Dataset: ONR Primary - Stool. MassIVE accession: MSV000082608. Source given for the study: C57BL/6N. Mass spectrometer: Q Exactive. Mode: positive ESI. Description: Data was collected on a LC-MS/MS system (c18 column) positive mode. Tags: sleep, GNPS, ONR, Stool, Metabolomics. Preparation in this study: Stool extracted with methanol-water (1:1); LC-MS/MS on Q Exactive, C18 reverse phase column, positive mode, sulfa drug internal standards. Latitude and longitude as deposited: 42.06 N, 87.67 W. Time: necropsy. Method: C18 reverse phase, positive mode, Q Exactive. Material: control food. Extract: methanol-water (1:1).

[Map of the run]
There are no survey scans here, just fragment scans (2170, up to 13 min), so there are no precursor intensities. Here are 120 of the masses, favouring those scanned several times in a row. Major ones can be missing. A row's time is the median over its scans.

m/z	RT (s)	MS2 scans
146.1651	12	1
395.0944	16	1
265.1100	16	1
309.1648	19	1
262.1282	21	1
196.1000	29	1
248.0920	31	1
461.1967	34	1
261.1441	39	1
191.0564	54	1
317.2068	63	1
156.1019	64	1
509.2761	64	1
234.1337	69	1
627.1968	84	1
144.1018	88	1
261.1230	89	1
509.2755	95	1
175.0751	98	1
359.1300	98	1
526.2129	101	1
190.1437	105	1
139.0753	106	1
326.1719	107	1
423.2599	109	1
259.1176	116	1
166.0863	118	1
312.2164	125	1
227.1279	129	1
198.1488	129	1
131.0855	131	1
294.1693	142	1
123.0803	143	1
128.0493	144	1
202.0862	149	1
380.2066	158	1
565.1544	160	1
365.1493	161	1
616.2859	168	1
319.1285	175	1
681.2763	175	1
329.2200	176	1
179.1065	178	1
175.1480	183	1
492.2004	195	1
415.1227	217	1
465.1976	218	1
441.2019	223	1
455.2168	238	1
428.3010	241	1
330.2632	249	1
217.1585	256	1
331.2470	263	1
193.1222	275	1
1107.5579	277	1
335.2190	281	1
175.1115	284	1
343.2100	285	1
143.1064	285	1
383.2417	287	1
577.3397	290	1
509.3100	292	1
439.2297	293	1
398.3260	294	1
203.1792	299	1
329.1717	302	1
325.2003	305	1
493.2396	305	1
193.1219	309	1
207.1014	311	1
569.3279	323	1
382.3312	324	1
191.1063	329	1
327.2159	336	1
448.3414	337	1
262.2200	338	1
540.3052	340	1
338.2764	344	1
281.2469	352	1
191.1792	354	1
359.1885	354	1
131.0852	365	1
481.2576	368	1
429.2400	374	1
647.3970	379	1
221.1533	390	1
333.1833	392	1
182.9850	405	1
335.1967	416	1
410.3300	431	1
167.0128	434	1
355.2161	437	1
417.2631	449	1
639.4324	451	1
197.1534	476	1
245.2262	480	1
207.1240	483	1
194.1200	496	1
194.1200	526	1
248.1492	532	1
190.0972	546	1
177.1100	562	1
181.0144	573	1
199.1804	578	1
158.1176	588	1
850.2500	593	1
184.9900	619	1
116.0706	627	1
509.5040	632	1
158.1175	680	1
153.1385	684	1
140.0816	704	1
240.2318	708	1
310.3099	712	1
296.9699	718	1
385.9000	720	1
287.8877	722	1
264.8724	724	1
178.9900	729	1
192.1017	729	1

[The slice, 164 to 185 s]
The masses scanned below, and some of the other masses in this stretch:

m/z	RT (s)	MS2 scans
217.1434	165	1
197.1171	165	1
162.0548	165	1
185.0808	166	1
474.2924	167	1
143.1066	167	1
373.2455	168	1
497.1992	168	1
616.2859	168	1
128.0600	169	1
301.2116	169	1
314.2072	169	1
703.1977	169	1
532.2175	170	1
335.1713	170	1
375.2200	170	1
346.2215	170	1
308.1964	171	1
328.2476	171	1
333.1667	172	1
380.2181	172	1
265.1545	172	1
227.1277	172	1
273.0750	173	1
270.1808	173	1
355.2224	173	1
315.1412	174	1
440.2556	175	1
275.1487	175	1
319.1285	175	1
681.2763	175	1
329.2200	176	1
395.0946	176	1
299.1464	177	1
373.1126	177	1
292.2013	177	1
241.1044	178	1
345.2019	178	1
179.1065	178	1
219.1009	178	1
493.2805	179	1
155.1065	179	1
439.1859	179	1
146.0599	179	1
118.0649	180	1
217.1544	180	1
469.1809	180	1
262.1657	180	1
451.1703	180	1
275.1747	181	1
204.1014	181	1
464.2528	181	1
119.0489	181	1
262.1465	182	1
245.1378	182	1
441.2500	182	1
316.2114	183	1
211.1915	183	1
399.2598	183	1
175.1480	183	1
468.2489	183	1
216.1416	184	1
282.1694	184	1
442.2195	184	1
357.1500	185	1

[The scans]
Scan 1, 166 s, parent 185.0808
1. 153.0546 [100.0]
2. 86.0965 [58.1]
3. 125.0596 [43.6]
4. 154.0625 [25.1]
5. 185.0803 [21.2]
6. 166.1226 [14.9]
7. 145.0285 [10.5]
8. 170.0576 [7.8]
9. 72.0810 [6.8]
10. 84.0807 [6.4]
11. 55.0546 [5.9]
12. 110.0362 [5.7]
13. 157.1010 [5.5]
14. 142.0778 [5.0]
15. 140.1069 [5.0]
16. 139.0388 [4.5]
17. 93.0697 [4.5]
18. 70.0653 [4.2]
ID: Neutral losses: CH4O to 153.0546, C2H4O2 to 125.0596. By mass alone: 153.0546 C8H9O3+, 125.0596 C7H9O2+, 55.0546 C4H7+.

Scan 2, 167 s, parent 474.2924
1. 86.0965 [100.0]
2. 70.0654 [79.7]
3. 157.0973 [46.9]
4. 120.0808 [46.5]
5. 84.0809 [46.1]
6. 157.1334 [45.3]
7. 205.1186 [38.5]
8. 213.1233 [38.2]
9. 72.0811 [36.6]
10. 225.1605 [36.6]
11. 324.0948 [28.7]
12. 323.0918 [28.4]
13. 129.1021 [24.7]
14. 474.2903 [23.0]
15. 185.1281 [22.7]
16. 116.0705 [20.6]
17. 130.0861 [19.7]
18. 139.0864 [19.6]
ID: Tentative composition C21H40N5O7+.
Fragment ions:
- 474.2903: C21H40N5O7+ precursor
- 225.1605: C12H21N2O2+
- 213.1233: C10H17N2O3+
- 205.1186: C8H17N2O4+
- 185.1281: C9H17N2O2+
- 157.1334: C8H17N2O+
- 157.0973: C7H13N2O2+
- 139.0864: C7H11N2O+
- 130.0861: C6H12NO2+
- 129.1021: C6H13N2O+
- 120.0808: C8H10N+
- 116.0705: C5H10NO2+
- 86.0965: C5H12N+
- 84.0809: C5H10N+
- 72.0811: C4H10N+
- 70.0654: C4H8N+

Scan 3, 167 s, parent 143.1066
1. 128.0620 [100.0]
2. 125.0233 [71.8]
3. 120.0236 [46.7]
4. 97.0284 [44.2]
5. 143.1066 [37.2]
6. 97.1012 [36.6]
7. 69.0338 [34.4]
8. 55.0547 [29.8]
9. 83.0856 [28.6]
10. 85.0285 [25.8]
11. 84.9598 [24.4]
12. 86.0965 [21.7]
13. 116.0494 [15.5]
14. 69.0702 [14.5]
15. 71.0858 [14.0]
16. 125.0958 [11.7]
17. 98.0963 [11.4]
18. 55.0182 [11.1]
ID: Neutral losses: H2O to 125.0958, CH2O2 to 97.1012, C2H4O2 to 83.0856. By mass alone: 125.0958 C8H13O+, 98.0963 C6H12N+, 97.1012 C7H13+, 86.0965 C5H12N+, 85.0285 C4H5O2+, 83.0856 C6H11+, 71.0858 C5H11+, 69.0702 C5H9+, 69.0338 C4H5O+, 55.0547 C4H7+, 55.0182 C3H3O+.

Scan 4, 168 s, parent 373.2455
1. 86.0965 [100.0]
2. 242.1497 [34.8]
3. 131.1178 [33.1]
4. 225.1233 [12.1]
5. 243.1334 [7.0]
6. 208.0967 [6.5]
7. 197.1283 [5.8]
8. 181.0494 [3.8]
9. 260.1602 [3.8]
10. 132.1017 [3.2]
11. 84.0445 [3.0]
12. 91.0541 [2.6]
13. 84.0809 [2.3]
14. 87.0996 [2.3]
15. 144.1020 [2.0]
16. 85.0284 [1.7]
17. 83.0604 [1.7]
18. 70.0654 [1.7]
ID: Tentatively Gln-Leu-Ile, CCC(C)C(NC(=O)C(CC(C)C)NC(=O)C(N)CCC(N)=O)C(=O)O or a related isomer (C17H32N4O5, [M+H]+).
Fragment ions:
- 243.1334: C11H19N2O4+ loss of C6H14N2O
- 242.1497: C11H20N3O3+ loss of C6H13NO2
- 225.1233: C11H17N2O3+ loss of C6H16N2O2
- 197.1283: C10H17N2O2+ loss of C7H16N2O3
- 131.1178: C6H15N2O+
- 86.0965: C5H12N+

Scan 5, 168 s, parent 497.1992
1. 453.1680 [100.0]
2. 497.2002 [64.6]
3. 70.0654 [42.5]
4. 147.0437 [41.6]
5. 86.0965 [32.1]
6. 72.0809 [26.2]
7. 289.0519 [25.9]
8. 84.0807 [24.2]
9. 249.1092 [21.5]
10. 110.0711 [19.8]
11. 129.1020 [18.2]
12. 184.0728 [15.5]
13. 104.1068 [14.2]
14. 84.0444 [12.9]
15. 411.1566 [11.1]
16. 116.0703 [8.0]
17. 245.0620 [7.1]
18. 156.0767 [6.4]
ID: By mass alone: 156.0767 C6H10N3O2+, 129.1020 C6H13N2O+, 116.0703 C5H10NO2+, 110.0711 C5H8N3+, 104.1068 C5H14NO+, 86.0965 C5H12N+, 84.0807 C5H10N+, 84.0444 C4H6NO+, 72.0809 C4H10N+, 70.0654 C4H8N+.

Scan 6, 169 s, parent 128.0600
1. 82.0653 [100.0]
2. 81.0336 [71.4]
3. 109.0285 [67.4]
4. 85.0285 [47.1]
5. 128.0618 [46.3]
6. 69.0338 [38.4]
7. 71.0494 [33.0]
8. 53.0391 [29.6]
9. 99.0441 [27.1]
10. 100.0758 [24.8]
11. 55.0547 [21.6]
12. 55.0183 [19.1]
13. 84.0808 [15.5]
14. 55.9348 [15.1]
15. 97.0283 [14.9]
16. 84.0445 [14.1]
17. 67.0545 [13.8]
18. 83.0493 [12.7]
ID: By mass alone: 99.0441 C5H7O2+, 85.0285 C4H5O2+, 84.0445 C4H6NO+, 83.0493 C5H7O+, 82.0653 C5H8N+, 81.0336 C5H5O+, 71.0494 C4H7O+, 69.0338 C4H5O+, 67.0545 C5H7+, 55.0547 C4H7+, 55.0183 C3H3O+, 53.0391 C4H5+.

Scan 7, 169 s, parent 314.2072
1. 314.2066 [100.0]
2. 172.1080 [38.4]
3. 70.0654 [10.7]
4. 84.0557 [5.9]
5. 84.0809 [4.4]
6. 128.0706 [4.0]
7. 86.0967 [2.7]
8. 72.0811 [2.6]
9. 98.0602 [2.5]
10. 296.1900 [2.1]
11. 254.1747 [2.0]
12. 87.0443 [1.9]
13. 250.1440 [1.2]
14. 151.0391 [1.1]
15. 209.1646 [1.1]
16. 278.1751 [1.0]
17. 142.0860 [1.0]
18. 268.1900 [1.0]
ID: Tentative composition C15H28N3O4+. This scan alone may not settle the call.
Possible structures for C15H27N3O4 [M+H]+ (probability):
- 28% CC(C)=CCCC(C(=O)O)C1CN(CC(O)CCO)C(=N)N1
- 72% other
Fragment ions:
- 314.2066: C15H28N3O4+ precursor
- 254.1747: C14H24NO3+ loss of CH4N2O
- 172.1080: C7H14N3O2+ loss of C8H14O2
- 128.0706: C6H10NO2+ loss of C9H18N2O2
- 98.0602: C5H8NO+
- 87.0443: C4H7O2+
- 86.0967: C5H12N+
- 84.0809: C5H10N+
- 84.0557: C3H6N3+
- 72.0811: C4H10N+
- 70.0654: C4H8N+

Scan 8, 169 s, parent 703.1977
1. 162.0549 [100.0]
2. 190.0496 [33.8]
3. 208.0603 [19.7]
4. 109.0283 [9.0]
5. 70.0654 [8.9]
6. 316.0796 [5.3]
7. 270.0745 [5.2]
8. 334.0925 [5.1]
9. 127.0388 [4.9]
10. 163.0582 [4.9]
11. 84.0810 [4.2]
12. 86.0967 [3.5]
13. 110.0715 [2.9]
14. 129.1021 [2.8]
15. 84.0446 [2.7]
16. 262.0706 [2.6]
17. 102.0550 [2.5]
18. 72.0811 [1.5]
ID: By mass alone: 109.0283 C6H5O2+, 70.0654 C4H8N+.

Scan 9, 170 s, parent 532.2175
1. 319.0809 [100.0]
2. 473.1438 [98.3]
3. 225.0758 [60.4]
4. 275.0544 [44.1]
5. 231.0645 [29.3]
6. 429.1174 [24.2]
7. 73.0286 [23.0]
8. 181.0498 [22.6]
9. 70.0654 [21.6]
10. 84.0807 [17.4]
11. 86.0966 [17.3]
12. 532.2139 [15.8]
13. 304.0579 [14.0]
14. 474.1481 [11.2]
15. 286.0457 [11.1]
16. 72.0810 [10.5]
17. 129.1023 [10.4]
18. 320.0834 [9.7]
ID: Tentative composition C27H34NO10+.
Fragment ions:
- 532.2139: C27H34NO10+ precursor
- 473.1438: C24H25O10+ loss of C3H9N
- 429.1174: C22H21O9+ loss of C5H13NO
- 319.0809: C16H15O7+
- 304.0579: C15H12O7+•
- 275.0544: C14H11O6+
- 231.0645: C13H11O4+
- 225.0758: C11H13O5+
- 181.0498: C9H9O4+
- 86.0966: C5H12N+
- 84.0807: C5H10N+
- 73.0286: C3H5O2+
- 72.0810: C4H10N+
- 70.0654: C4H8N+

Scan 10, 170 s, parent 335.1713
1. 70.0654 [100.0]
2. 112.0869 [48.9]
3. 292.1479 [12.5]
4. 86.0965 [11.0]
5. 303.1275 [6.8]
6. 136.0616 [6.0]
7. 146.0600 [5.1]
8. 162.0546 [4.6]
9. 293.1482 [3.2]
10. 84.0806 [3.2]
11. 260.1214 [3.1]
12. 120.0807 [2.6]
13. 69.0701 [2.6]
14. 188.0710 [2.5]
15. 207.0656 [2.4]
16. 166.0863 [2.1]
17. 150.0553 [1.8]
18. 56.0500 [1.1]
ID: Tentative composition C16H23N4O4+.
Fragment ions:
- 162.0546: C9H8NO2+ loss of C7H15N3O2
- 146.0600: C9H8NO+ loss of C7H15N3O3
- 112.0869: C5H10N3+
- 86.0965: C5H12N+
- 70.0654: C4H8N+

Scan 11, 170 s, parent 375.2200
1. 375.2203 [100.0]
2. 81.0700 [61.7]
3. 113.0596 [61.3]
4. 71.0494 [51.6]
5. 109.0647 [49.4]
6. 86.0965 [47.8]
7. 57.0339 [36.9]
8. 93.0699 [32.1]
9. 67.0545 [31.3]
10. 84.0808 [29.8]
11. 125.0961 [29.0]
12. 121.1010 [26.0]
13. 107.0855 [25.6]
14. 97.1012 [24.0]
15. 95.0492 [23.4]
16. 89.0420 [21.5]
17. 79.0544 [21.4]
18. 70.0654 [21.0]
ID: By mass alone: 125.0961 C8H13O+, 121.1010 C9H13+, 113.0596 C6H9O2+, 109.0647 C7H9O+, 107.0855 C8H11+, 97.1012 C7H13+, 95.0492 C6H7O+, 93.0699 C7H9+, 86.0965 C5H12N+, 84.0808 C5H10N+, 81.0700 C6H9+, 79.0544 C6H7+, 71.0494 C4H7O+, 70.0654 C4H8N+, 67.0545 C5H7+, 57.0339 C3H5O+.

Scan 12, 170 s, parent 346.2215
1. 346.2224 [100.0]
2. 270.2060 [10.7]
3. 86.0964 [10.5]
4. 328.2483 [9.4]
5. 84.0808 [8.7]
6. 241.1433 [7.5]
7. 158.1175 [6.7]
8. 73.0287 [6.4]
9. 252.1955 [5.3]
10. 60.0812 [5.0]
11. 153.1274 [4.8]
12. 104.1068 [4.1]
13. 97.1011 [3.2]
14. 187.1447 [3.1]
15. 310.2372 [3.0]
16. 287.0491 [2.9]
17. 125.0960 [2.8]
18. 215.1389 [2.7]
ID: Tentative composition C17H32NO6+. This scan alone may not settle the call.
Fragment ions:
- 346.2224: C17H32NO6+ precursor
- 270.2060: C15H28NO3+ loss of C2H4O3
- 252.1955: C15H26NO2+ loss of C2H6O4
- 241.1433: C13H21O4+ loss of C4H11NO2
- 158.1175: C8H16NO2+ loss of C9H16O4
- 153.1274: C10H17O+ loss of C7H15NO5
- 125.0960: C8H13O+
- 104.1068: C5H14NO+
- 97.1011: C7H13+
- 86.0964: C5H12N+
- 84.0808: C5H10N+
- 73.0287: C3H5O2+
- 60.0812: C3H10N+

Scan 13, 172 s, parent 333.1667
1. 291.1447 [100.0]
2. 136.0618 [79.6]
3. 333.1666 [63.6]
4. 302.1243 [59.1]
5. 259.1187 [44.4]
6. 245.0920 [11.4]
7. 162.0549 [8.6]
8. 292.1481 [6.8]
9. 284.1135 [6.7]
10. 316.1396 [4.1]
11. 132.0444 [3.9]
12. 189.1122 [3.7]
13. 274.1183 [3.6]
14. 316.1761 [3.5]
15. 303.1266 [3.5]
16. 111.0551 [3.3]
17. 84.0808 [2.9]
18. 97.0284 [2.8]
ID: Tentative composition C15H21N6O3+. This scan alone may not settle the call.
Fragment ions:
- 333.1666: C15H21N6O3+ precursor
- 316.1396: C15H18N5O3+ loss of NH3
- 302.1243: C14H16N5O3+ loss of CH5N
- 291.1447: C14H19N4O3+ loss of CH2N2
- 284.1135: C14H14N5O2+
- 259.1187: C13H15N4O2+ loss of C2H6N2O
- 245.0920: C13H13N2O3+ loss of C2H8N4
- 162.0549: C9H8NO2+ loss of C6H13N5O
- 136.0618: C5H6N5+ loss of C10H15NO3

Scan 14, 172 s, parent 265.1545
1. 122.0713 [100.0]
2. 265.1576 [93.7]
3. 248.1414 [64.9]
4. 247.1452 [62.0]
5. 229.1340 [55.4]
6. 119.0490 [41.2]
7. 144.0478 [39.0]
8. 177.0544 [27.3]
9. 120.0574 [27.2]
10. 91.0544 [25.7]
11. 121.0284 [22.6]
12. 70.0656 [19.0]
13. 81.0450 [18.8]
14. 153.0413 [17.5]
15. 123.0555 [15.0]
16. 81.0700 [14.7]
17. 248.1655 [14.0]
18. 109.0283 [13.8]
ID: Neutral losses: H2O to 247.1452, 2 H2O to 229.1340. By mass alone: 123.0555 C6H7N2O+, 109.0283 C6H5O2+, 91.0544 C7H7+, 81.0700 C6H9+, 81.0450 C4H5N2+, 70.0656 C4H8N+.

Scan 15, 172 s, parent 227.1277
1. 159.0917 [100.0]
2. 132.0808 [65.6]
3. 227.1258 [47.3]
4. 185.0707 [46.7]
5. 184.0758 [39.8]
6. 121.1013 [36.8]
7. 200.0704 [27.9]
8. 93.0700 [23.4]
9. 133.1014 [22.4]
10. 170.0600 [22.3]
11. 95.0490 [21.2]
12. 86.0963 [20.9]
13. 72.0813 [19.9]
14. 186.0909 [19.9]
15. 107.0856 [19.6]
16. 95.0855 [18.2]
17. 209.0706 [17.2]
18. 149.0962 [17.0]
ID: Neutral losses: C5H8O4 to 95.0855. By mass alone: 159.0917 C10H11N2+, 149.0962 C10H13O+, 133.1014 C10H13+, 132.0808 C9H10N+, 121.1013 C9H13+, 107.0856 C8H11+, 95.0855 C7H11+, 95.0490 C6H7O+, 93.0700 C7H9+, 86.0963 C5H12N+, 72.0813 C4H10N+.

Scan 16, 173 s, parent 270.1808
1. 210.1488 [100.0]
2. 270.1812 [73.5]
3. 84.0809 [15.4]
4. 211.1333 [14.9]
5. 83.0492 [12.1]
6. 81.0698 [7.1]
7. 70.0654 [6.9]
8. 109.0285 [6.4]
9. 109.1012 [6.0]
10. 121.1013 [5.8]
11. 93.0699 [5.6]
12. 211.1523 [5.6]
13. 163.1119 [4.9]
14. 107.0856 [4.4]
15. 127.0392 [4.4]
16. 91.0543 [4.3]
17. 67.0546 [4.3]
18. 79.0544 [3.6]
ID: Tentative composition C13H24N3O3+. This spectrum alone may not be enough to confirm it.
Fragment ions:
- 270.1812: C13H24N3O3+ precursor
- 211.1333: C12H19O3+ loss of CH5N3
- 210.1488: C12H20NO2+ loss of CH4N2O
- 163.1119: C11H15O+ loss of C2H9N3O2
- 127.0392: C6H7O3+ loss of C7H17N3
- 121.1013: C9H13+ loss of C4H11N3O3
- 109.1012: C8H13+ loss of C5H11N3O3
- 109.0285: C6H5O2+ loss of C7H19N3O
- 107.0856: C8H11+ loss of C5H13N3O3
- 93.0699: C7H9+ loss of C6H15N3O3
- 91.0543: C7H7+ loss of C6H17N3O3
- 84.0809: C5H10N+ loss of C8H14N2O3
- 83.0492: C5H7O+ loss of C8H17N3O2
- 81.0698: C6H9+ loss of C7H15N3O3
- 70.0654: C4H8N+
- 67.0546: C5H7+

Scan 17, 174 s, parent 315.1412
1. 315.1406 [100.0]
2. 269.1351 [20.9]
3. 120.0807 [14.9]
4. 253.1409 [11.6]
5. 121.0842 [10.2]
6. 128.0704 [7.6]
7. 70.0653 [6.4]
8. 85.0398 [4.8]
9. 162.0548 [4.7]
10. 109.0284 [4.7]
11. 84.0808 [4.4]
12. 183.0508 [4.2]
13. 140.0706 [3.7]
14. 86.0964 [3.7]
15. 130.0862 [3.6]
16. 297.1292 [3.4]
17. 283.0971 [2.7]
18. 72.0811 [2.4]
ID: Tentative composition C11H19N6O5+.
Fragment ions:
- 315.1406: C11H19N6O5+ precursor
- 269.1351: C10H17N6O3+ loss of CH2O2
- 253.1409: C10H17N6O2+ loss of CH2O3
- 183.0508: C6H7N4O3+ loss of C5H12N2O2
- 140.0706: C7H10NO2+ loss of C4H9N5O3
- 130.0862: C6H12NO2+ loss of C5H7N5O3
- 128.0704: C6H10NO2+ loss of C5H9N5O3
- 120.0807: C8H10N+ loss of C3H9N5O5
- 109.0284: C6H5O2+
- 86.0964: C5H12N+
- 85.0398: C3H5N2O+
- 84.0808: C5H10N+
- 72.0811: C4H10N+
- 70.0653: C4H8N+

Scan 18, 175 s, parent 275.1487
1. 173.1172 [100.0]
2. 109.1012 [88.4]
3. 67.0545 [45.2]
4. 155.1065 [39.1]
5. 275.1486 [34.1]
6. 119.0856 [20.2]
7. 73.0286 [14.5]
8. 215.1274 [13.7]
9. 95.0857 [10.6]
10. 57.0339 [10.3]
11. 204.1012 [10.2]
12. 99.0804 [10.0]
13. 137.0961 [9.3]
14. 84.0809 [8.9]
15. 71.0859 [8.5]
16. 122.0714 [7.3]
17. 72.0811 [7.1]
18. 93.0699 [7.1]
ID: Tentative composition C13H23O6+.
Fragment ions:
- 275.1486: C13H23O6+ precursor
- 215.1274: C11H19O4+ loss of C2H4O2
- 173.1172: C9H17O3+ loss of C4H6O3
- 155.1065: C9H15O2+ loss of C4H8O4
- 137.0961: C9H13O+ loss of C4H10O5
- 119.0856: C9H11+
- 109.1012: C8H13+ loss of C5H10O6
- 99.0804: C6H11O+ loss of C7H12O5
- 95.0857: C7H11+ loss of C6H12O6
- 93.0699: C7H9+ loss of C6H14O6
- 73.0286: C3H5O2+
- 71.0859: C5H11+
- 67.0545: C5H7+
- 57.0339: C3H5O+

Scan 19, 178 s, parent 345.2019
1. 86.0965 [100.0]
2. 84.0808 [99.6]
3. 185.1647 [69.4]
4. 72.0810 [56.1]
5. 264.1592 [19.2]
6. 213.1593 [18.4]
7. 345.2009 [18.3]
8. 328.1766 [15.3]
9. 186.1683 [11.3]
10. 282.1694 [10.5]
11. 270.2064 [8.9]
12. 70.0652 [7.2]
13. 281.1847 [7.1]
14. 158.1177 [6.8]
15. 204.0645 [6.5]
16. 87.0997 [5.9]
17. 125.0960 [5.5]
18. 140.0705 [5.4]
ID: Tentative composition C16H29N2O6+.
Fragment ions:
- 345.2009: C16H29N2O6+ precursor
- 282.1694: C15H24NO4+ loss of CH5NO2
- 270.2064: C15H28NO3+ loss of CHNO3
- 264.1592: C15H22NO3+
- 213.1593: C11H21N2O2+ loss of C5H8O4
- 185.1647: C10H21N2O+ loss of C6H8O5
- 158.1177: C8H16NO2+ loss of C8H13NO4
- 140.0705: C7H10NO2+
- 125.0960: C8H13O+
- 86.0965: C5H12N+
- 84.0808: C5H10N+
- 72.0810: C4H10N+
- 70.0652: C4H8N+

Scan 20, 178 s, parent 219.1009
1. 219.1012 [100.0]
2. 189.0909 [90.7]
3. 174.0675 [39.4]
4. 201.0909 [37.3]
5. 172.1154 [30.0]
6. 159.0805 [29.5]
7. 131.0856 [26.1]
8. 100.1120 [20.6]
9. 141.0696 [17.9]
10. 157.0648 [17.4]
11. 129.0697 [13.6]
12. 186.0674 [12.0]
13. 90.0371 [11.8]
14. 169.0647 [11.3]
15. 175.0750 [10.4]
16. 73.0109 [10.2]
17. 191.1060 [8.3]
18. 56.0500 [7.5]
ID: Composition C13H15O3+; not identified further.
Fragment ions:
- 219.1012: C13H15O3+ precursor
- 201.0909: C13H13O2+ loss of H2O
- 191.1060: C12H15O2+ loss of CO
- 189.0909: C12H13O2+ loss of CH2O
- 186.0674: C12H10O2+•
- 175.0750: C11H11O2+ loss of C2H4O
- 174.0675: C11H10O2+•
- 169.0647: C12H9O+
- 159.0805: C11H11O+ loss of C2H4O2
- 157.0648: C11H9O+ loss of C2H6O2
- 141.0696: C11H9+ loss of C2H6O3
- 131.0856: C10H11+ loss of C3H4O3
- 129.0697: C10H9+ loss of C3H6O3

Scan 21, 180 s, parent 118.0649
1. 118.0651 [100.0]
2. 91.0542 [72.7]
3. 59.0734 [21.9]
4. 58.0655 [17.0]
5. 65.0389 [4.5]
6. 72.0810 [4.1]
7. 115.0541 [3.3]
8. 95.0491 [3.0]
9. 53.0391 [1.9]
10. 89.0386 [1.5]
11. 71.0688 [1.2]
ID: Composition C8H8N+; not identified further. Class: Indoles and derivatives.
Fragment ions:
- 118.0651: C8H8N+ precursor
- 91.0542: C7H7+ loss of HCN
- 65.0389: C5H5+ loss of C3H3N

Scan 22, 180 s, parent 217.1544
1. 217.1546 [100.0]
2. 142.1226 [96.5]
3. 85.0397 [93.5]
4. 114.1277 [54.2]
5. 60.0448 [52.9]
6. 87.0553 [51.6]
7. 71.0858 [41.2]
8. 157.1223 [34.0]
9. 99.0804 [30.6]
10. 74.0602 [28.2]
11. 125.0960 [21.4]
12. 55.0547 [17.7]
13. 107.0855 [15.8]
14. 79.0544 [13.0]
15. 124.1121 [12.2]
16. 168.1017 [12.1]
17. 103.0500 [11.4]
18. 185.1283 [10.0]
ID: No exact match. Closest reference: prima-1, O=C1C2CCN(CC2)C1(CO)CO ([M+NH4]+ 203.1390), shifted by +14.0157 (+CH2). That gives C10H17NO3 ([M+NH4]+). Probably one more CH2 (methylated form or homolog); the site is not known. The formula is firmer than the structure.
Fragment ions:
- 217.1546: C10H21N2O3+ precursor
- 185.1283: C9H17N2O2+ loss of CH4O
- 168.1017: C9H14NO2+
- 157.1223: C9H17O2+ loss of CH4N2O
- 142.1226: C8H16NO+ loss of C2H5NO2
- 125.0960: C8H13O+ loss of C2H8N2O2
- 124.1121: C8H14N+ loss of C2H7NO3
- 114.1277: C7H16N+ loss of C3H5NO3
- 107.0855: C8H11+
- 103.0500: C3H7N2O2+ loss of C7H14O
- 99.0804: C6H11O+ loss of C4H10N2O2
- 87.0553: C3H7N2O+ loss of C7H14O2
- 85.0397: C3H5N2O+ loss of C7H16O2
- 79.0544: C6H7+
- 74.0602: C3H8NO+ loss of C7H13NO2
- 71.0858: C5H11+ loss of C5H10N2O3
- 60.0448: C2H6NO+ loss of C8H15NO2
- 55.0547: C4H7+ loss of C6H14N2O3

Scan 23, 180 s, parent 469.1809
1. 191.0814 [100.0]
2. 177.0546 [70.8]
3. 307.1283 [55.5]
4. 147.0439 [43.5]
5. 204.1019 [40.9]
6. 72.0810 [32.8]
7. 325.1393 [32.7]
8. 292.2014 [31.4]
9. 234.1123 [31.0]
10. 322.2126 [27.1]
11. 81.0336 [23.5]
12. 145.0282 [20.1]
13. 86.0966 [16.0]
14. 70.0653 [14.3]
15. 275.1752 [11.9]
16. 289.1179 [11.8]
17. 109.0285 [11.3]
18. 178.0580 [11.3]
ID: Neutral losses: C6H10O5 to 307.1283, C6H12O6 to 289.1179. Candidate ion formulas, none certain: C21H29N2O10+, score 0.84. Top candidate: [M+H]+ of C21H28N2O10. Assuming C21H29N2O10+: assigned product ions: 325.1393 C15H21N2O6+, 307.1283 C15H19N2O5+, 289.1179 C15H17N2O4+, 275.1752 C16H23N2O2+, 234.1123 C13H16NO3+, 204.1019 C12H14NO2+, 191.0814 C10H11N2O2+, 177.0546 C10H9O3+, 147.0439 C9H7O2+, 145.0282 C9H5O2+, 109.0285 C6H5O2+, 86.0966 C5H12N+, 81.0336 C5H5O+, 72.0810 C4H10N+, 70.0653 C4H8N+.

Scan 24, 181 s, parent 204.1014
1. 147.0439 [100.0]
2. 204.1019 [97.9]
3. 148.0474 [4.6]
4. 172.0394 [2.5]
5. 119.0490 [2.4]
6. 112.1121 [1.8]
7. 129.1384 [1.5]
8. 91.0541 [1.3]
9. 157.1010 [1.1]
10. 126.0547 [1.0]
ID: Composition C12H14NO2+; not identified further.
Fragment ions:
- 204.1019: C12H14NO2+ precursor
- 147.0439: C9H7O2+ loss of C3H7N

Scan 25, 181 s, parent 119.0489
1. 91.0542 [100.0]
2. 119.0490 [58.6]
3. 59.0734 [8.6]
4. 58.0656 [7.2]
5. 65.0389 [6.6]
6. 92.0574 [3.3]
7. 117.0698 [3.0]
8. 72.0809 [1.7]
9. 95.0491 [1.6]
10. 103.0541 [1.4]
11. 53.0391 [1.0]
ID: Composition C8H7O+; not identified further.
Fragment ions:
- 119.0490: C8H7O+ precursor
- 91.0542: C7H7+ loss of CO
- 65.0389: C5H5+ loss of C3H2O

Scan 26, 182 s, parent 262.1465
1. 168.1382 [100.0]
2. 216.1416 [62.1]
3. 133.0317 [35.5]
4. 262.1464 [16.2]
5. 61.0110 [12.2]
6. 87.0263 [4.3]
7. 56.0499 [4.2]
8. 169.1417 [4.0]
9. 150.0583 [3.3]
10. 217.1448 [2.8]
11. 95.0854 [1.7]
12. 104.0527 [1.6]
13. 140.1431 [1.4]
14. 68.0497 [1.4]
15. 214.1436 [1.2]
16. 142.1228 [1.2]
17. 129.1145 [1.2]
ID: C12H24NO3S+; most likely C12H23NO3S as [M+H]+. No structure assigned.
Possible structures for C12H23NO3S [M+H]+ (probability):
- 21% CCCCCC(=O)CNC(CCSC)C(=O)O (in silico)
- 79% other
Fragment ions:
- 262.1464: C12H24NO3S+ precursor
- 216.1416: C11H22NOS+ loss of CH2O2
- 168.1382: C10H18NO+ loss of C2H6O2S
- 133.0317: C5H9O2S+ loss of C7H15NO
- 87.0263: C4H7S+ loss of C8H17NO3
- 61.0110: C2H5S+
- 56.0499: C3H6N+

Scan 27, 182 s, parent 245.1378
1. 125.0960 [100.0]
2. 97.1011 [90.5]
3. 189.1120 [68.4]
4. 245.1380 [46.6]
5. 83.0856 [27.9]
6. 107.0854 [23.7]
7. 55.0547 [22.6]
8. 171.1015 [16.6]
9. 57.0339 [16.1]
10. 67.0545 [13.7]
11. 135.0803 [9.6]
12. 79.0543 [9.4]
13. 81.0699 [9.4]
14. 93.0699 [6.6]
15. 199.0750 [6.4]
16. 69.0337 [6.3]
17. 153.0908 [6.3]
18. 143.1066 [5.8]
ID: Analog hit: Diethyl 2-methyl-3-oxosuccinate | CCOC(=O)C(=O)C(C)C(=O)OCC | [M+H]+ | delta +42.0470 | +C3H6. So [M+H]+ of C12H20O5. The link is tentative.
Fragment ions:
- 245.1380: C12H21O5+ precursor
- 189.1120: C9H17O4+ loss of C3H4O
- 171.1015: C9H15O3+ loss of C3H6O2
- 153.0908: C9H13O2+ loss of C3H8O3
- 135.0803: C9H11O+
- 125.0960: C8H13O+ loss of C4H8O4
- 107.0854: C8H11+ loss of C4H10O5
- 97.1011: C7H13+ loss of C5H8O5
- 93.0699: C7H9+ loss of C5H12O5
- 83.0856: C6H11+ loss of C6H10O5
- 81.0699: C6H9+ loss of C6H12O5
- 79.0543: C6H7+ loss of C6H14O5
- 69.0337: C4H5O+ loss of C8H16O4
- 67.0545: C5H7+ loss of C7H14O5
- 57.0339: C3H5O+ loss of C9H16O4
- 55.0547: C4H7+ loss of C8H14O5

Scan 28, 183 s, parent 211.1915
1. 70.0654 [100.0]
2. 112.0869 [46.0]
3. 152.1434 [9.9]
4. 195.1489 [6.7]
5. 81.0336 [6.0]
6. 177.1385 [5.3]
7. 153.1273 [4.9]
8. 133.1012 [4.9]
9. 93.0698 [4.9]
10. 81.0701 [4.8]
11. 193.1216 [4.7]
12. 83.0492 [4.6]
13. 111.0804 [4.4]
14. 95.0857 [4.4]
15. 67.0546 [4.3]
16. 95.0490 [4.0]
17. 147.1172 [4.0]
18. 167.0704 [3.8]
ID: Composition C11H23N4+; not identified further.
Fragment ions:
- 152.1434: C10H18N+ loss of CH5N3
- 112.0869: C5H10N3+ loss of C6H13N
- 95.0857: C7H11+ loss of C4H12N4
- 93.0698: C7H9+ loss of C4H14N4
- 81.0701: C6H9+ loss of C5H14N4
- 70.0654: C4H8N+ loss of C7H15N3
- 67.0546: C5H7+ loss of C6H16N4

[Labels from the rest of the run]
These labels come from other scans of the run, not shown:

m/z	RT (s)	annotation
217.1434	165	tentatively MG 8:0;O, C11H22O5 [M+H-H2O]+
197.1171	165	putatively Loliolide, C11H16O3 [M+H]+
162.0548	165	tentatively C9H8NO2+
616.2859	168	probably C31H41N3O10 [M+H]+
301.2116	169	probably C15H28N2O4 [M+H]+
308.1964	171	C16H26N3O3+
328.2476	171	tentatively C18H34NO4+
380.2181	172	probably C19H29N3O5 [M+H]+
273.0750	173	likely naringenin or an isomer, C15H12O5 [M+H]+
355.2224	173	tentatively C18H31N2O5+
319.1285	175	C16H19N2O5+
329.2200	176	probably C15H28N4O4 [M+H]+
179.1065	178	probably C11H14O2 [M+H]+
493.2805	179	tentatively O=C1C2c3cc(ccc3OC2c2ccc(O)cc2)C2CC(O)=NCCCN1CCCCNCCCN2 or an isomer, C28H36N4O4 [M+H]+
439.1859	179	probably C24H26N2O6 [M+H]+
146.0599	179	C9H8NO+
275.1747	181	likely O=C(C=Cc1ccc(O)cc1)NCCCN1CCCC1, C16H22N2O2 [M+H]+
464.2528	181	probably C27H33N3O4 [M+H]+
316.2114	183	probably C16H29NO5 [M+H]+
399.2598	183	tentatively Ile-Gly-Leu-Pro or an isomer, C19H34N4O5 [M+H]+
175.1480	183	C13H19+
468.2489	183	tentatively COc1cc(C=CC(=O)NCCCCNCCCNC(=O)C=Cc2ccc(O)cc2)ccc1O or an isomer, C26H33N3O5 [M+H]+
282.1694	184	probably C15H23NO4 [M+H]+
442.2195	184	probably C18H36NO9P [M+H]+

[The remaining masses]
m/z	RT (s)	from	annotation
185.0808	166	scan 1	unknown
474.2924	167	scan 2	tentatively C21H40N5O7+
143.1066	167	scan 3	unknown
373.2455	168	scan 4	tentatively Gln-Leu-Ile or an isomer, C17H32N4O5 [M+H]+
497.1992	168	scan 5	unknown
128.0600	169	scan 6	unknown
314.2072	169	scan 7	tentatively C15H28N3O4+
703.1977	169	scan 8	unknown
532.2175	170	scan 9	tentatively C27H34NO10+
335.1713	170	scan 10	tentatively C16H23N4O4+
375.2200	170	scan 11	unknown
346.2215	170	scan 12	tentatively C17H32NO6+
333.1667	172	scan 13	tentatively C15H21N6O3+
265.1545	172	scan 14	unknown
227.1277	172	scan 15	unknown
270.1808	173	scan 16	tentatively C13H24N3O3+
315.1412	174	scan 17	tentatively C11H19N6O5+
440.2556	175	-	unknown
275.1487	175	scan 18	tentatively C13H23O6+
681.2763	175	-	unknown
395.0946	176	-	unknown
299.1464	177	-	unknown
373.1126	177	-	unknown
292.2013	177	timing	probably [M+NH4]+ of the molecule that gives 275.1747 (likely O=C(C=Cc1ccc(O)cc1)NCCCN1CCCC1)
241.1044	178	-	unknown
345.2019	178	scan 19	tentatively C16H29N2O6+
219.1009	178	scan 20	C13H15O3+
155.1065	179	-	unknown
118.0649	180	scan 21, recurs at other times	C8H8N+ (perhaps background, or a peak's tail)
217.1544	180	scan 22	probably C10H17NO3 [M+NH4]+
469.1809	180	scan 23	unknown
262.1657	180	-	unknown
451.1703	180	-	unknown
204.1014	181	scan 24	C12H14NO2+
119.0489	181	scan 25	C8H7O+
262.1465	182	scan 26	probably C12H23NO3S [M+H]+
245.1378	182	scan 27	probably C12H20O5 [M+H]+
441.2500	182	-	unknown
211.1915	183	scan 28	C11H23N4+
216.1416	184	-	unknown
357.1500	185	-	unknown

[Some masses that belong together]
- At 181 s, 2 masses probably come from one molecule, likely O=C(C=Cc1ccc(O)cc1)NCCCN1CCCC1 (C16H22N2O2): 275.1747 [M+H]+ and 292.2013 [M+NH4]+.